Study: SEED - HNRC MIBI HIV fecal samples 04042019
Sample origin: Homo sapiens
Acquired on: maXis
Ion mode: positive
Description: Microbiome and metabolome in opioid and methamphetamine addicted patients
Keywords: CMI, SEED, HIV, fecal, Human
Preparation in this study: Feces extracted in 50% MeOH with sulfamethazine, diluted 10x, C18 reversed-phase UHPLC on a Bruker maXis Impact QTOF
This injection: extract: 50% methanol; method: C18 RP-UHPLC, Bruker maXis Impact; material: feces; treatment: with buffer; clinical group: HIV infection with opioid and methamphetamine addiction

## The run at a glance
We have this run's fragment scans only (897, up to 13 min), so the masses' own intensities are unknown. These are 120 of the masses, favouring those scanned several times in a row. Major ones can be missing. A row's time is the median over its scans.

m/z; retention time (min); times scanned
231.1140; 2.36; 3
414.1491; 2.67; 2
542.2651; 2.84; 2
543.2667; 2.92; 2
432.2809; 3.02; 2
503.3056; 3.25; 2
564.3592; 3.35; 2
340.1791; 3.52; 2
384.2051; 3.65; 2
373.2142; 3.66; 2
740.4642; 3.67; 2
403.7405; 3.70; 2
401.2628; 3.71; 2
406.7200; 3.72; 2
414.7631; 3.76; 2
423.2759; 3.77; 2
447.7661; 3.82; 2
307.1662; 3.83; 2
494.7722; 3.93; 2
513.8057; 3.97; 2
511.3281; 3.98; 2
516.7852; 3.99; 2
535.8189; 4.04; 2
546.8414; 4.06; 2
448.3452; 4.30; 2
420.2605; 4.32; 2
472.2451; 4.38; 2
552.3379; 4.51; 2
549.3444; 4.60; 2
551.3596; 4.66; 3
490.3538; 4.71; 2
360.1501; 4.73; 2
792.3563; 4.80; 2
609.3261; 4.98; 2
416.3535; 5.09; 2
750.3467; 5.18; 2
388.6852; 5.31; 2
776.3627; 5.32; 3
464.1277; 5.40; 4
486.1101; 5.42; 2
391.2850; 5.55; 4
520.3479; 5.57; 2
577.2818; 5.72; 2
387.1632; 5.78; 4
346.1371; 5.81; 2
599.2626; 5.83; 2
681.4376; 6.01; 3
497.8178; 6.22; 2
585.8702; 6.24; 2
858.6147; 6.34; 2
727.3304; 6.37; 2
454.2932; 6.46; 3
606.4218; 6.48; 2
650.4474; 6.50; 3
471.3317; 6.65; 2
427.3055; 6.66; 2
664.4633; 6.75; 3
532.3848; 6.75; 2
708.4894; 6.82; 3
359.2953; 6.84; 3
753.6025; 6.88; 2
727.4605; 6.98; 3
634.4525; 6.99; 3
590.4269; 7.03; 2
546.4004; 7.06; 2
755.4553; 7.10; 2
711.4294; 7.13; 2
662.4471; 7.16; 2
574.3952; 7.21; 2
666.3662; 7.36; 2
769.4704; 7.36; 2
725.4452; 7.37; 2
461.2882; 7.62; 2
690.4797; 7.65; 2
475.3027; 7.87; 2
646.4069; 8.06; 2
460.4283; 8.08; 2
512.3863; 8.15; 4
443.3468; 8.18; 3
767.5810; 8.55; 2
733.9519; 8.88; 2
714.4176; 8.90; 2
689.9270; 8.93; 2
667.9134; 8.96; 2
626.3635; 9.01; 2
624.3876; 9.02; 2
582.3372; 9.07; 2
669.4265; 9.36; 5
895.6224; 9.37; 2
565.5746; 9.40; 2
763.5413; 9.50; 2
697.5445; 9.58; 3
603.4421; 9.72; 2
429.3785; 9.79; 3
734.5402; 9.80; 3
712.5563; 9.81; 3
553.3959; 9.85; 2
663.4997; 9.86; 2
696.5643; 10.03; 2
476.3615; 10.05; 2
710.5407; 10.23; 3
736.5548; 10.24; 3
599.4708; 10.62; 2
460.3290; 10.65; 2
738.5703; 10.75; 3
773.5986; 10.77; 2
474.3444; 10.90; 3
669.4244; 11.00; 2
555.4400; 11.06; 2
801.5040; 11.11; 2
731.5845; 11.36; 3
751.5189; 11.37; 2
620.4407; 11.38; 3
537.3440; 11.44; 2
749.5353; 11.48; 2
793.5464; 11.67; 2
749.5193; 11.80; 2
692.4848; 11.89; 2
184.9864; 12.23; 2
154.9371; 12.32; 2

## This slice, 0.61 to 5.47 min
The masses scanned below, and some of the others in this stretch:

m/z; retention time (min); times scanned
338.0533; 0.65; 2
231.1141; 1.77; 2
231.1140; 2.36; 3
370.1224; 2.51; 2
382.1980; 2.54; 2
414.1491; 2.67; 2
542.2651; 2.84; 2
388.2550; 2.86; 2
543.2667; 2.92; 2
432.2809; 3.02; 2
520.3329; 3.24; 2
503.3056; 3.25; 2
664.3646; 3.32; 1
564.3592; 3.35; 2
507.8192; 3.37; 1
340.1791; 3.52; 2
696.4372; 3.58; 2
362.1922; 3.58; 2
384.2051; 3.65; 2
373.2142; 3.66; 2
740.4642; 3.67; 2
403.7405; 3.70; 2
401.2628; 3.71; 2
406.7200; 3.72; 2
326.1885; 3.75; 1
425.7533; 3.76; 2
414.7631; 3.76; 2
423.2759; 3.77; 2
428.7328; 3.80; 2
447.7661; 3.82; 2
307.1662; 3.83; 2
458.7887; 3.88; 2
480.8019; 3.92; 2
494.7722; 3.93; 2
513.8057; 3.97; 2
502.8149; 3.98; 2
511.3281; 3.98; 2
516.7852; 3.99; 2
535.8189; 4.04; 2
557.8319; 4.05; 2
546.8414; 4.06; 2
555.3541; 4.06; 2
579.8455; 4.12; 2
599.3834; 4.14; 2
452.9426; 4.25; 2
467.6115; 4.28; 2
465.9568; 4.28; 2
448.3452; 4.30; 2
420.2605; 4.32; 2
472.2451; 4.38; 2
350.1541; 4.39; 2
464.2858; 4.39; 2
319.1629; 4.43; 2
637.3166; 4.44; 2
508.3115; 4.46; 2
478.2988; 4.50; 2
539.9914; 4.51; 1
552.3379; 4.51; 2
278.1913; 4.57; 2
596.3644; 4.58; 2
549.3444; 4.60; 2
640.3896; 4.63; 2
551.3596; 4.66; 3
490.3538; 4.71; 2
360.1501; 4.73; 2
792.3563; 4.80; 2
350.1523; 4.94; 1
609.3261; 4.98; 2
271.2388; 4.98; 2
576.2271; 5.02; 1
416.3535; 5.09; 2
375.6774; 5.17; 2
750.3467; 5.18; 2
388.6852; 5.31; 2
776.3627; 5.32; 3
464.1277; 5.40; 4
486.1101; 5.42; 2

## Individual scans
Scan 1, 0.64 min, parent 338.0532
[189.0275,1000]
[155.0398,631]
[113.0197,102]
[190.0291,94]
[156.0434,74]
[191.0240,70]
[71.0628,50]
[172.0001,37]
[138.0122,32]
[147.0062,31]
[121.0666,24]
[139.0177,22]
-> Level 2: famotidine | C8H15N7O2S3 | [M+H]+ | NC(N)=Nc1nc(CSCCC(N)=NS(N)(=O)=O)cs1. Belongs to Azoles.
Fragment ions: 138.0122 C5H4N3S+; 147.0062 C4H7N2S2+; 155.0398 C5H7N4S+; 172.0001 C5H6N3S2+; 189.0275 C5H9N4S2+

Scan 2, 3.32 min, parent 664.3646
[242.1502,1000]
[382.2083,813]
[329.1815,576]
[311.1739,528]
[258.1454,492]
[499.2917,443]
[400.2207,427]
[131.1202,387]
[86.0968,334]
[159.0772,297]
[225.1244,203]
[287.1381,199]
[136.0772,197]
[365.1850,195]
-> Small ions: 136.0772 C8H10NO+, 86.0968 C5H12N+. Commonly read as 136.0772 (tyrosine immonium), 86.0968 (leucine or isoleucine immonium), though other structures fit. No formula scored well. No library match.

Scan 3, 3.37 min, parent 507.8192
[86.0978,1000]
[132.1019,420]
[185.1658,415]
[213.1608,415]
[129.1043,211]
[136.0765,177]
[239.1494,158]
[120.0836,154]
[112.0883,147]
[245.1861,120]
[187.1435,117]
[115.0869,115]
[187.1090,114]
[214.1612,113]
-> Small ions: 129.1043 C6H13N2O+, 115.0869 C5H11N2O+, 86.0978 C5H12N+. Commonly read as 86.0978 (leucine or isoleucine immonium), though other structures fit. No formula scored well. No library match.

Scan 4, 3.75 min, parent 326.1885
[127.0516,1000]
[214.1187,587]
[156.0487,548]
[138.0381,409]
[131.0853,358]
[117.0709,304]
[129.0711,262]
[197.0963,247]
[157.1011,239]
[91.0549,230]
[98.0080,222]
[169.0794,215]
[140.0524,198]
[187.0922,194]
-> Small ions: 129.0711 C10H9+, 117.0709 C9H9+, 91.0549 C7H7+. Commonly read as 91.0549 (benzyl or tropylium), though other structures fit. No formula scored well. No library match.

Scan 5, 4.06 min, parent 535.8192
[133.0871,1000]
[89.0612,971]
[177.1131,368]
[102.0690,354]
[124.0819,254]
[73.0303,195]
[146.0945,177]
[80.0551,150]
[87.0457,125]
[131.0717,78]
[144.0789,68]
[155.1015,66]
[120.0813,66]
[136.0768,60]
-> Small ions: 131.0717 C6H11O3+, 120.0813 C8H10N+, 89.0612 C4H9O2+, 87.0457 C4H7O2+. Commonly read as 89.0612 (polyethylene glycol unit), though other structures fit. No formula scored well. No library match.

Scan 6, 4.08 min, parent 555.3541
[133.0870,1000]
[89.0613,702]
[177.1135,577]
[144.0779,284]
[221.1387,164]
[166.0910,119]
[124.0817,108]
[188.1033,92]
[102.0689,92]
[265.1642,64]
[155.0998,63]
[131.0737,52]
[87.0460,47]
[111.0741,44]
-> Tentative composition C26H47N6O7+. The call may need more than this one scan.
Fragment ions: 144.0779 C5H10N3O2+; 188.1033 C7H14N3O3+; 265.1642 C8H21N6O4+

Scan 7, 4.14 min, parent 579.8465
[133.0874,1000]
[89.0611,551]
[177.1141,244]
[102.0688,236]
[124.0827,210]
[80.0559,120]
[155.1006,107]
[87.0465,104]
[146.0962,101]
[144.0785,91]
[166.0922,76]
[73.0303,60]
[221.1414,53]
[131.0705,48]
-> Small ions: 133.0874 C6H13O3+, 89.0611 C4H9O2+. Commonly read as 133.0874 (polyethylene glycol unit), 89.0611 (polyethylene glycol unit), though other structures fit. No formula scored well. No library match.

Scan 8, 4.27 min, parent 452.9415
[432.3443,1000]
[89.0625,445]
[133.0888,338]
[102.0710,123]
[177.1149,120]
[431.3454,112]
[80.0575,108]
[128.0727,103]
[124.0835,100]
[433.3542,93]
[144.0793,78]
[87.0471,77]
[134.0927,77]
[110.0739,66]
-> Small ions: 128.0727 C6H10NO2+. No formula scored well. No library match.

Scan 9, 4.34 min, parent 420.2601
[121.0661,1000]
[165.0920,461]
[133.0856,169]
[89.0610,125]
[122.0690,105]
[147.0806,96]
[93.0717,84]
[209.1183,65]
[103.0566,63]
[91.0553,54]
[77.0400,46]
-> [M+NH4]+ of C20H34O8, probably OCCOCCOCCOCCOCCOCCOCCOc1ccccc1. Class: Phenol ethers.
Fragment ions: 77.0400 C6H5+ phenyl; 89.0610 C4H9O2+; 91.0553 C7H7+; 93.0717 C7H9+; 121.0661 C8H9O+; 133.0856 C6H13O3+; 147.0806 C10H11O+; 165.0920 C10H13O2+; 209.1183 C12H17O3+
Candidates for C20H34O8 [M+NH4]+, with the chance of each: OCCOCCOCCOCCOCCOCCOCCOc1ccccc1, p=0.77; something else, p=0.23

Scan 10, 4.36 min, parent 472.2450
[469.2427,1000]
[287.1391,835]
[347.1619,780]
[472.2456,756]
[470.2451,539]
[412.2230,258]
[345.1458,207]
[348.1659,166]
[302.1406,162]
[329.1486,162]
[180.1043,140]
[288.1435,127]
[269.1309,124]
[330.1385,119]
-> Ion C25H34N3O6+, likely [M+H]+ of C25H33N3O6; structure open. Class: Tetrapyrroles and derivatives. A better scan would help confirm this.
Fragment ions: 180.1043 C10H14NO2+; 269.1309 C16H17N2O2+; 287.1391 C16H19N2O3+; 302.1406 C17H20NO4+; 345.1458 C18H21N2O5+; 347.1619 C18H23N2O5+; 412.2230 C23H30N3O4+ loss of C2H4O2; 472.2456 precursor

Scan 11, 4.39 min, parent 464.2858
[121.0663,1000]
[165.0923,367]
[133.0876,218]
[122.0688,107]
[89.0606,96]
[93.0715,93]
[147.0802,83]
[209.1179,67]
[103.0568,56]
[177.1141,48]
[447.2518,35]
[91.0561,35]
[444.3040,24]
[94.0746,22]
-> Tentatively OCCOCCOCCOCCOCCOCCOCCOCCOc1ccccc1 (C22H38O9, [M+NH4]+). Class: Phenol ethers.
Fragment ions: 89.0606 C4H9O2+; 93.0715 C7H9+; 121.0663 C8H9O+; 133.0876 C6H13O3+; 147.0802 C10H11O+; 165.0923 C10H13O2+; 177.1141 C8H17O4+; 209.1179 C12H17O3+
Candidates for C22H38O9 [M+NH4]+, with the chance of each: OCCOCCOCCOCCOCCOCCOCCOCCOc1ccccc1, p=0.65; something else, p=0.35

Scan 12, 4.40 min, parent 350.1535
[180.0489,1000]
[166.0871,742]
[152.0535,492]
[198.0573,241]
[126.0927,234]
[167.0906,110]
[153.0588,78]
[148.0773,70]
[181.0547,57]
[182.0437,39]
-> Candidate ion formulas, none certain: C17H24N3O3S+, score 0.53. The first would be C17H23N3O3S as [M+H]+. Under C17H24N3O3S+: fragment formulas: 198.0573 C12H8NO2+, 180.0489 C9H10NOS+, 166.0871 C9H12NO2+, 152.0535 C8H10NS+, 148.0773 C9H10NO+, 126.0927 C7H12NO+. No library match.

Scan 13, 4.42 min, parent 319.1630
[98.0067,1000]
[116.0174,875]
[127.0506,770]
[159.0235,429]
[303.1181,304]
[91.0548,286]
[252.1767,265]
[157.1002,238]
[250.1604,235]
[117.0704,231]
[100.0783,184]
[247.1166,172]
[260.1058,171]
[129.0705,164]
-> Small ions: 127.0506 C5H7N2O2+, 117.0704 C9H9+, 91.0548 C7H7+. Commonly read as 91.0548 (benzyl or tropylium), though other structures fit. No formula scored well. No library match.

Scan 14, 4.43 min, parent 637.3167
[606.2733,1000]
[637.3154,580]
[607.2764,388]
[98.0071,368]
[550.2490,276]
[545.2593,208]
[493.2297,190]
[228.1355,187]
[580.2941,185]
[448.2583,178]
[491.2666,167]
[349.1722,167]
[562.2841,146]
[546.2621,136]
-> Ion formula C33H45N6O5S+; adduct and structure open. Class: Carboxylic acids and derivatives.
Fragment ions: 98.0071 C4H4NS+; 228.1355 C10H18N3O3+; 550.2490 C29H36N5O4S+ loss of C4H9NO; 562.2841 C31H40N5O3S+ loss of C2H5NO2; 637.3154 precursor

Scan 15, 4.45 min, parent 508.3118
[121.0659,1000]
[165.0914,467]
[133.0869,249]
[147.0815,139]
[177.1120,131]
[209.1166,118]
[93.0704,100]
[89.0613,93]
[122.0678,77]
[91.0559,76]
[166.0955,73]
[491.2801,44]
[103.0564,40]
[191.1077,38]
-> [M+NH4]+ of C24H42O10, probably OCCOCCOCCOCCOCCOCCOCCOCCOCCOc1ccccc1. Class: Phenol ethers.
Fragment ions: 89.0613 C4H9O2+; 91.0559 C7H7+; 93.0704 C7H9+; 121.0659 C8H9O+; 133.0869 C6H13O3+; 147.0815 C10H11O+; 165.0914 C10H13O2+; 177.1120 C8H17O4+
Candidates for C24H42O10 [M+NH4]+, with the chance of each: OCCOCCOCCOCCOCCOCCOCCOCCOCCOc1ccccc1, p=0.75; something else, p=0.25

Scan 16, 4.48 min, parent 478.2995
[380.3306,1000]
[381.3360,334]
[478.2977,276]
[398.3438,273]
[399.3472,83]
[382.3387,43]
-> Tentative composition C27H44NO4S+.

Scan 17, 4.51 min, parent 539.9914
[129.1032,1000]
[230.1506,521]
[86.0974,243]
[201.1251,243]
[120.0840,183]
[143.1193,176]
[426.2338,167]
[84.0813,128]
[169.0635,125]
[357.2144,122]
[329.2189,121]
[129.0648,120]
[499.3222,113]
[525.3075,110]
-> Small ions: 86.0974 C5H12N+, 84.0813 C5H10N+. Commonly read as 86.0974 (leucine or isoleucine immonium), though other structures fit. No formula scored well. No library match.

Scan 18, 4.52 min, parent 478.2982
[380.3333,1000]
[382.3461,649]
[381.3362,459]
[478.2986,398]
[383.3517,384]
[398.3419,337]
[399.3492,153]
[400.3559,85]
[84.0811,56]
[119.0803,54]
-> Tentative composition C27H44NO4S+.

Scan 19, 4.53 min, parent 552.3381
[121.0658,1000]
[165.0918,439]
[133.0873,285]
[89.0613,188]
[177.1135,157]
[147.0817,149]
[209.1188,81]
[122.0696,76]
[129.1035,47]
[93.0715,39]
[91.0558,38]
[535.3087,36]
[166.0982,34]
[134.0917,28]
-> [M+NH4]+ of C26H46O11, probably OCCOCCOCCOCCOCCOCCOCCOCCOCCOCCOc1ccccc1. Class: Phenol ethers.
Fragment ions: 89.0613 C4H9O2+; 121.0658 C8H9O+; 133.0873 C6H13O3+; 147.0817 C10H11O+; 165.0918 C10H13O2+; 177.1135 C8H17O4+; 209.1188 C12H17O3+
Candidates for C26H46O11 [M+NH4]+, with the chance of each: OCCOCCOCCOCCOCCOCCOCCOCCOCCOCCOc1ccccc1, p=0.73; something else, p=0.27

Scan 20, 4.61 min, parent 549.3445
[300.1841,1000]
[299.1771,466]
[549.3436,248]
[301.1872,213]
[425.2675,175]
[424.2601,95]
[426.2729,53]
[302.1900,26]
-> Ion C32H45N4O4+, likely [M+H]+ of C32H44N4O4; structure open. Class: Tetrapyrroles and derivatives. A better scan would help confirm this.
Fragment ions: 299.1771 C18H23N2O2+; 300.1841 C18H24N2O2+•; 424.2601 C25H34N3O3+; 425.2675 C25H35N3O3+•; 549.3436 precursor

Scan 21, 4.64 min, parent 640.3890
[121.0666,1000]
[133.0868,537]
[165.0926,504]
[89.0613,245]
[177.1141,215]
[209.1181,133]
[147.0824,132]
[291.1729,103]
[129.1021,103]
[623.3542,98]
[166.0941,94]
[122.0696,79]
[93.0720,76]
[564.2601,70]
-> [M+NH4]+ of C30H54O13, probably OCCOCCOCCOCCOCCOCCOCCOCCOCCOCCOCCOCCOc1ccccc1. Class: Phenol ethers.
Fragment ions: 89.0613 C4H9O2+; 121.0666 C8H9O+; 133.0868 C6H13O3+; 147.0824 C10H11O+; 165.0926 C10H13O2+; 177.1141 C8H17O4+; 209.1181 C12H17O3+
Candidates for C30H54O13 [M+NH4]+, with the chance of each: OCCOCCOCCOCCOCCOCCOCCOCCOCCOCCOCCOCCOc1ccccc1, p=0.73; something else, p=0.27

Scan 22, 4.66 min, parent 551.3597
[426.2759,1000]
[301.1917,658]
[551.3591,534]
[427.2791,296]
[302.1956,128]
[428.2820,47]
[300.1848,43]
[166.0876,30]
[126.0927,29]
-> Tentative composition C32H47N4O4+.
Fragment ions: 301.1917 C18H25N2O2+; 426.2759 C25H36N3O3+; 551.3591 precursor

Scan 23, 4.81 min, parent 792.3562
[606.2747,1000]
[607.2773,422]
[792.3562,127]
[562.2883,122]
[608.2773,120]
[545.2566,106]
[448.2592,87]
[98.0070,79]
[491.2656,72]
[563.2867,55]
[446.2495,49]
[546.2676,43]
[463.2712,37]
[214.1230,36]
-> Tentatively CN(Cc1csc(C(C)(C)O)n1)C(=O)NC(CCN1CCOCC1)C(=O)NC(CCC(Cc1ccccc1)NC(=O)OCc1cncs1)Cc1ccccc1 (C40H53N7O6S2, [M+H]+). Class: Carboxylic acids and derivatives.
Fragment ions: 98.0070 C4H4NS+; 792.3562 precursor
Candidates for C40H53N7O6S2 [M+H]+, with the chance of each: CN(Cc1csc(C(C)(C)O)n1)C(=O)NC(CCN1CCOCC1)C(=O)NC(CCC(Cc1ccccc1)NC(=O)OCc1cncs1)Cc1ccccc1, p=0.60; CC(CO)c1nc(CN(C)C(=O)NC(CCN2CCOCC2)C(=O)NC(CCC(Cc2ccccc2)NC(=O)OCc2cncs2)Cc2ccccc2)cs1 (in silico), p=0.04; something else, p=0.36

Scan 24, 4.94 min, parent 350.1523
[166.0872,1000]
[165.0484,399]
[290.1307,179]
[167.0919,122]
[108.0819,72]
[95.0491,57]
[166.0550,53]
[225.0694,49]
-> Precursor loses C2H4O2 to 290.1307. Small ions: 108.0819 C7H10N+. No formula scored well. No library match.

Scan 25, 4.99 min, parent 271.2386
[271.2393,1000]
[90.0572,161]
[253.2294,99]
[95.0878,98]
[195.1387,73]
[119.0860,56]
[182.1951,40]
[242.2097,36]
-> Tentative composition C15H31N2O2+. A better scan would help confirm this.

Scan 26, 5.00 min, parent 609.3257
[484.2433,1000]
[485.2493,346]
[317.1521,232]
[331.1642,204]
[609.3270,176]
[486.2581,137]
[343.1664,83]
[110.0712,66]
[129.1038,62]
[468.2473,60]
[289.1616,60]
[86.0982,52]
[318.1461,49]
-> Small ions: 129.1038 C6H13N2O+, 86.0982 C5H12N+. No formula scored well. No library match.

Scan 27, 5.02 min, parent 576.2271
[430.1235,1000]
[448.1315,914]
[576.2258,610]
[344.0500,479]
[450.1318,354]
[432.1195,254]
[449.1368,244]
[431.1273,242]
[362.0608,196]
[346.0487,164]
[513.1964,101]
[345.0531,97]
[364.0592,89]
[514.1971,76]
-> Best formula C31H26FN9O2 as [M+H]+; not identified further.
Fragment ions: 432.1195 C27H15FN3O2+; 513.1964 C30H22FN8+ loss of CH5NO2; 514.1971 C29H21FN9+ loss of C2H6O2; 576.2258 precursor

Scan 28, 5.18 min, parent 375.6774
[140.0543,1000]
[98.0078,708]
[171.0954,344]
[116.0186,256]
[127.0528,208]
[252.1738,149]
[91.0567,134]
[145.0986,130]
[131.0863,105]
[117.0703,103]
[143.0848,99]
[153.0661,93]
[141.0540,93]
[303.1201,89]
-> Small ions: 131.0863 C10H11+, 117.0703 C9H9+. No formula scored well. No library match.

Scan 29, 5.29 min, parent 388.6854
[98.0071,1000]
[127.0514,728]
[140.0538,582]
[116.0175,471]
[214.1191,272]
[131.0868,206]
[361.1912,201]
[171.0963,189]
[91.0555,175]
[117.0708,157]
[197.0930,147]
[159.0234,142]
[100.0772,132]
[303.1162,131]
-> Small ions: 131.0868 C10H11+, 117.0708 C9H9+, 100.0772 C5H10NO+, 91.0555 C7H7+. Commonly read as 91.0555 (benzyl or tropylium), though other structures fit. No formula scored well. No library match.

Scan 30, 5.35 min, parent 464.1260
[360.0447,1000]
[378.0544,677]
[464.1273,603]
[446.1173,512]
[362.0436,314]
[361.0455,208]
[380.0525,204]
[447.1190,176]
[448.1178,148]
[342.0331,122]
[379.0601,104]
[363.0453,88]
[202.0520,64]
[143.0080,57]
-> [M+H]+ of C23H23ClFNO6; a weak lead is COc1cc2c(cc1C(O)c1cccc(Cl)c1F)c(=O)c(C(=O)O)cn2C(CO)C(C)C or something close to it. Class: Quinolines and derivatives.
Fragment ions: 360.0447 C18H12ClFNO4+; 362.0436 C17H13ClNO6+; 378.0544 C18H14ClFNO5+ loss of C5H10O; 380.0525 C21H12ClFNO3+; 446.1173 C23H22ClFNO5+ loss of H2O; 464.1273 precursor
Candidates for C23H23ClFNO6 [M+H]+, with the chance of each: COc1cc2c(cc1C(O)c1cccc(Cl)c1F)c(=O)c(C(=O)O)cn2C(CO)C(C)C, p=0.30; COc1cc2c(cc1Cc1ccc(O)c(Cl)c1F)c(=O)c(C(=O)O)cn2C(CO)C(C)C, p=0.22; COc1cc2c(cc1Cc1cccc(Cl)c1F)c(O)c(C(=O)O)c(=O)n2C(CO)C(C)C, p=0.04; something else, p=0.44

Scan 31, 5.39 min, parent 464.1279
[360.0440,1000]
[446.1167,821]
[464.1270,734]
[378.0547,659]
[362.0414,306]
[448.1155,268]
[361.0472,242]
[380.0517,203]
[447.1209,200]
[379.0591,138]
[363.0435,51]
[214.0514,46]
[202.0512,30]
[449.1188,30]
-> Ion formula C23H24ClFNO6+; adduct and structure open. Class: Quinolines and derivatives.
Fragment ions: 360.0440 C18H12ClFNO4+; 362.0414 C21H10ClFNO2+; 378.0547 C18H14ClFNO5+ loss of C5H10O; 380.0517 C21H12ClFNO3+; 446.1167 C23H22ClFNO5+ loss of H2O; 464.1270 precursor

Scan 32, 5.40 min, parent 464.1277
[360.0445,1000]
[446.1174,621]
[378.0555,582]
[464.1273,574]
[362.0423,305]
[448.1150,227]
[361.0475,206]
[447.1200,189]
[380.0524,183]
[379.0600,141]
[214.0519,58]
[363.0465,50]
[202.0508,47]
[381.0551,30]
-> [M+H]+ of C23H23ClFNO6; a weak lead is COc1cc2c(cc1C(O)c1cccc(Cl)c1F)c(=O)c(C(=O)O)cn2C(CO)C(C)C or something close to it. Class: Quinolines and derivatives.
Fragment ions: 360.0445 C18H12ClFNO4+; 378.0555 C18H14ClFNO5+ loss of C5H10O; 380.0524 C21H12ClFNO3+; 446.1174 C23H22ClFNO5+ loss of H2O; 464.1273 precursor
Candidates for C23H23ClFNO6 [M+H]+, with the chance of each: COc1cc2c(cc1C(O)c1cccc(Cl)c1F)c(=O)c(C(=O)O)cn2C(CO)C(C)C, p=0.30; COc1cc2c(cc1Cc1ccc(O)c(Cl)c1F)c(=O)c(C(=O)O)cn2C(CO)C(C)C, p=0.22; COc1cc2c(cc1Cc1cccc(Cl)c1F)c(O)c(C(=O)O)c(=O)n2C(CO)C(C)C, p=0.04; something else, p=0.44

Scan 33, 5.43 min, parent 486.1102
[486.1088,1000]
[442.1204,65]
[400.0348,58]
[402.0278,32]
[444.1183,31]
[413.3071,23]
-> Appears at about the same time as scan 30, and together they fit one molecule, C23H23ClFNO6, as [M+H]+ there and [M+Na]+ here. So this ion is probably C23H23ClFNNaO6+.

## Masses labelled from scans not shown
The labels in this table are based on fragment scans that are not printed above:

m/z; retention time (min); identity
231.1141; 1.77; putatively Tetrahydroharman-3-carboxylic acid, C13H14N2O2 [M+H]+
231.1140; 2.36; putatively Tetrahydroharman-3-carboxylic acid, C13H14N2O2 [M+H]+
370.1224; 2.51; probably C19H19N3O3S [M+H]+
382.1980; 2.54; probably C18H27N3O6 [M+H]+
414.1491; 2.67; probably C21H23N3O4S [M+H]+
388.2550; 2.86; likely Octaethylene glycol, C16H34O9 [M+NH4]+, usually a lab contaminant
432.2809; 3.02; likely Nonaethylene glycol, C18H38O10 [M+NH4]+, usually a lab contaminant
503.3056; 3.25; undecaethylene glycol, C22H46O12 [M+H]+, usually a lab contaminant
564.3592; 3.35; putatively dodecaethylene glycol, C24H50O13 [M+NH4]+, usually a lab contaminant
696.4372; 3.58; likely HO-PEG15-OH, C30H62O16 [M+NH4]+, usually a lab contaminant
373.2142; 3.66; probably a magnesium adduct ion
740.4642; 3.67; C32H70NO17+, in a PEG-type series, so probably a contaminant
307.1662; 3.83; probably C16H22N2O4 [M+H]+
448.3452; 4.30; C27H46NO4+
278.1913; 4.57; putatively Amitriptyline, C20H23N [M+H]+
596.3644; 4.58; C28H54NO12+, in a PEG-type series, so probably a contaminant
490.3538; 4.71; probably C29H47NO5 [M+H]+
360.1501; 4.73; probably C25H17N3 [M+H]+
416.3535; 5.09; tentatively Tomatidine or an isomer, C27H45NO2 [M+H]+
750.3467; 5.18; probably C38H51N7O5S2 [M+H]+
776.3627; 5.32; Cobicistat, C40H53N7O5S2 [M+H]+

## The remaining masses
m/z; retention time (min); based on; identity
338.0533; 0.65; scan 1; putatively famotidine, C8H15N7O2S3 [M+H]+
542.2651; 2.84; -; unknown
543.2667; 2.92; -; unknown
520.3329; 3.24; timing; probably [M+NH4]+ of the molecule that gives 503.3056 (undecaethylene glycol), usually a lab contaminant
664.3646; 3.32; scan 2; unknown
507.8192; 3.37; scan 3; unknown
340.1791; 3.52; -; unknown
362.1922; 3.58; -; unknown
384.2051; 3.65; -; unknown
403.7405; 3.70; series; probably a PEG-type polymer or detergent, in a series 44.026 Da apart in neutral mass
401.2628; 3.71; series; probably a PEG-type polymer or detergent, in a series 44.026 Da apart in neutral mass
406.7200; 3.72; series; probably a PEG-type polymer or detergent, in a series 44.026 Da apart in neutral mass
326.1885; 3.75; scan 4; unknown
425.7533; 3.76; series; probably a PEG-type polymer or detergent, in a series 44.026 Da apart in neutral mass
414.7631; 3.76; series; probably a PEG-type polymer or detergent, in a series 44.026 Da apart in neutral mass
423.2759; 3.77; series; probably a PEG-type polymer or detergent, in a series 44.026 Da apart in neutral mass
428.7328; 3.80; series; probably a PEG-type polymer or detergent, in a series 44.026 Da apart in neutral mass
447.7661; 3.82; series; probably a PEG-type polymer or detergent, in a series 44.026 Da apart in neutral mass
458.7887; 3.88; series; probably a PEG-type polymer or detergent, in a series 44.026 Da apart in neutral mass
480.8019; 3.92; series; probably a PEG-type polymer or detergent, in a series 44.026 Da apart in neutral mass
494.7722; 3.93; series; probably a PEG-type polymer or detergent, in a series 44.026 Da apart in neutral mass
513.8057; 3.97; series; probably a PEG-type polymer or detergent, in a series 44.026 Da apart in neutral mass
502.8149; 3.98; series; probably a PEG-type polymer or detergent, in a series 44.026 Da apart in neutral mass
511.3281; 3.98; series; probably a PEG-type polymer or detergent, in a series 44.026 Da apart in neutral mass
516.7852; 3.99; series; probably a PEG-type polymer or detergent, in a series 44.026 Da apart in neutral mass
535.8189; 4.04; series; probably a PEG-type polymer or detergent, in a series 44.026 Da apart in neutral mass
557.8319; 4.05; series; probably a PEG-type polymer or detergent, in a series 44.026 Da apart in neutral mass
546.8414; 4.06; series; probably a PEG-type polymer or detergent, in a series 44.026 Da apart in neutral mass
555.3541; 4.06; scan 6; tentatively C26H47N6O7+
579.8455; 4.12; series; probably a PEG-type polymer or detergent, in a series 44.026 Da apart in neutral mass
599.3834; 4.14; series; probably a PEG-type polymer or detergent, in a series 44.026 Da apart in neutral mass
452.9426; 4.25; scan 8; unknown
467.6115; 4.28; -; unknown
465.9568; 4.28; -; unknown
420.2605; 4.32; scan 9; likely OCCOCCOCCOCCOCCOCCOCCOc1ccccc1, C20H34O8 [M+NH4]+, usually a lab contaminant
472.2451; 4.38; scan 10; probably C25H33N3O6 [M+H]+
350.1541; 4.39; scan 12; unknown
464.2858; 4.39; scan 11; tentatively OCCOCCOCCOCCOCCOCCOCCOCCOc1ccccc1, C22H38O9 [M+NH4]+, usually a lab contaminant
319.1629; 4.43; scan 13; unknown
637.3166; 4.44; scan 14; C33H45N6O5S+
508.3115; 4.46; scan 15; likely OCCOCCOCCOCCOCCOCCOCCOCCOCCOc1ccccc1, C24H42O10 [M+NH4]+, usually a lab contaminant
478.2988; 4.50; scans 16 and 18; tentatively C27H44NO4S+
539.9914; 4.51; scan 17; unknown
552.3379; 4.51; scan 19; likely OCCOCCOCCOCCOCCOCCOCCOCCOCCOCCOc1ccccc1, C26H46O11 [M+NH4]+, usually a lab contaminant
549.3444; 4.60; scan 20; probably C32H44N4O4 [M+H]+
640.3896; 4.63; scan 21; likely OCCOCCOCCOCCOCCOCCOCCOCCOCCOCCOCCOCCOc1ccccc1, C30H54O13 [M+NH4]+, usually a lab contaminant
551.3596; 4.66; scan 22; tentatively C32H47N4O4+
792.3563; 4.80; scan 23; tentatively CN(Cc1csc(C(C)(C)O)n1)C(=O)NC(CCN1CCOCC1)C(=O)NC(CCC(Cc1ccccc1)NC(=O)OCc1cncs1)Cc1ccccc1, C40H53N7O6S2 [M+H]+
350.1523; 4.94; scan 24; unknown
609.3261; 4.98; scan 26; unknown
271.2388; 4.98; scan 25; tentatively C15H31N2O2+
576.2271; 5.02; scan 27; probably C31H26FN9O2 [M+H]+
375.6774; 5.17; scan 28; unknown
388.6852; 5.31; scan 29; unknown
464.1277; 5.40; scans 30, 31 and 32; tentatively COc1cc2c(cc1C(O)c1cccc(Cl)c1F)c(=O)c(C(=O)O)cn2C(CO)C(C)C or an isomer, C23H23ClFNO6 [M+H]+
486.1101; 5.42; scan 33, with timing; probably [M+Na]+ of the molecule that gives 464.1277 (C23H23ClFNO6)

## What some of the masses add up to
- At 3.25 min, 2 masses probably come from one molecule, undecaethylene glycol (C22H46O12), usually a lab contaminant: 503.3056 [M+H]+ and 520.3329 [M+NH4]+.
- At 5.40 min, 2 masses probably come from one molecule, tentatively COc1cc2c(cc1C(O)c1cccc(Cl)c1F)c(=O)c(C(=O)O)cn2C(CO)C(C)C or an isomer (C23H23ClFNO6): 464.1277 [M+H]+ and 486.1101 [M+Na]+.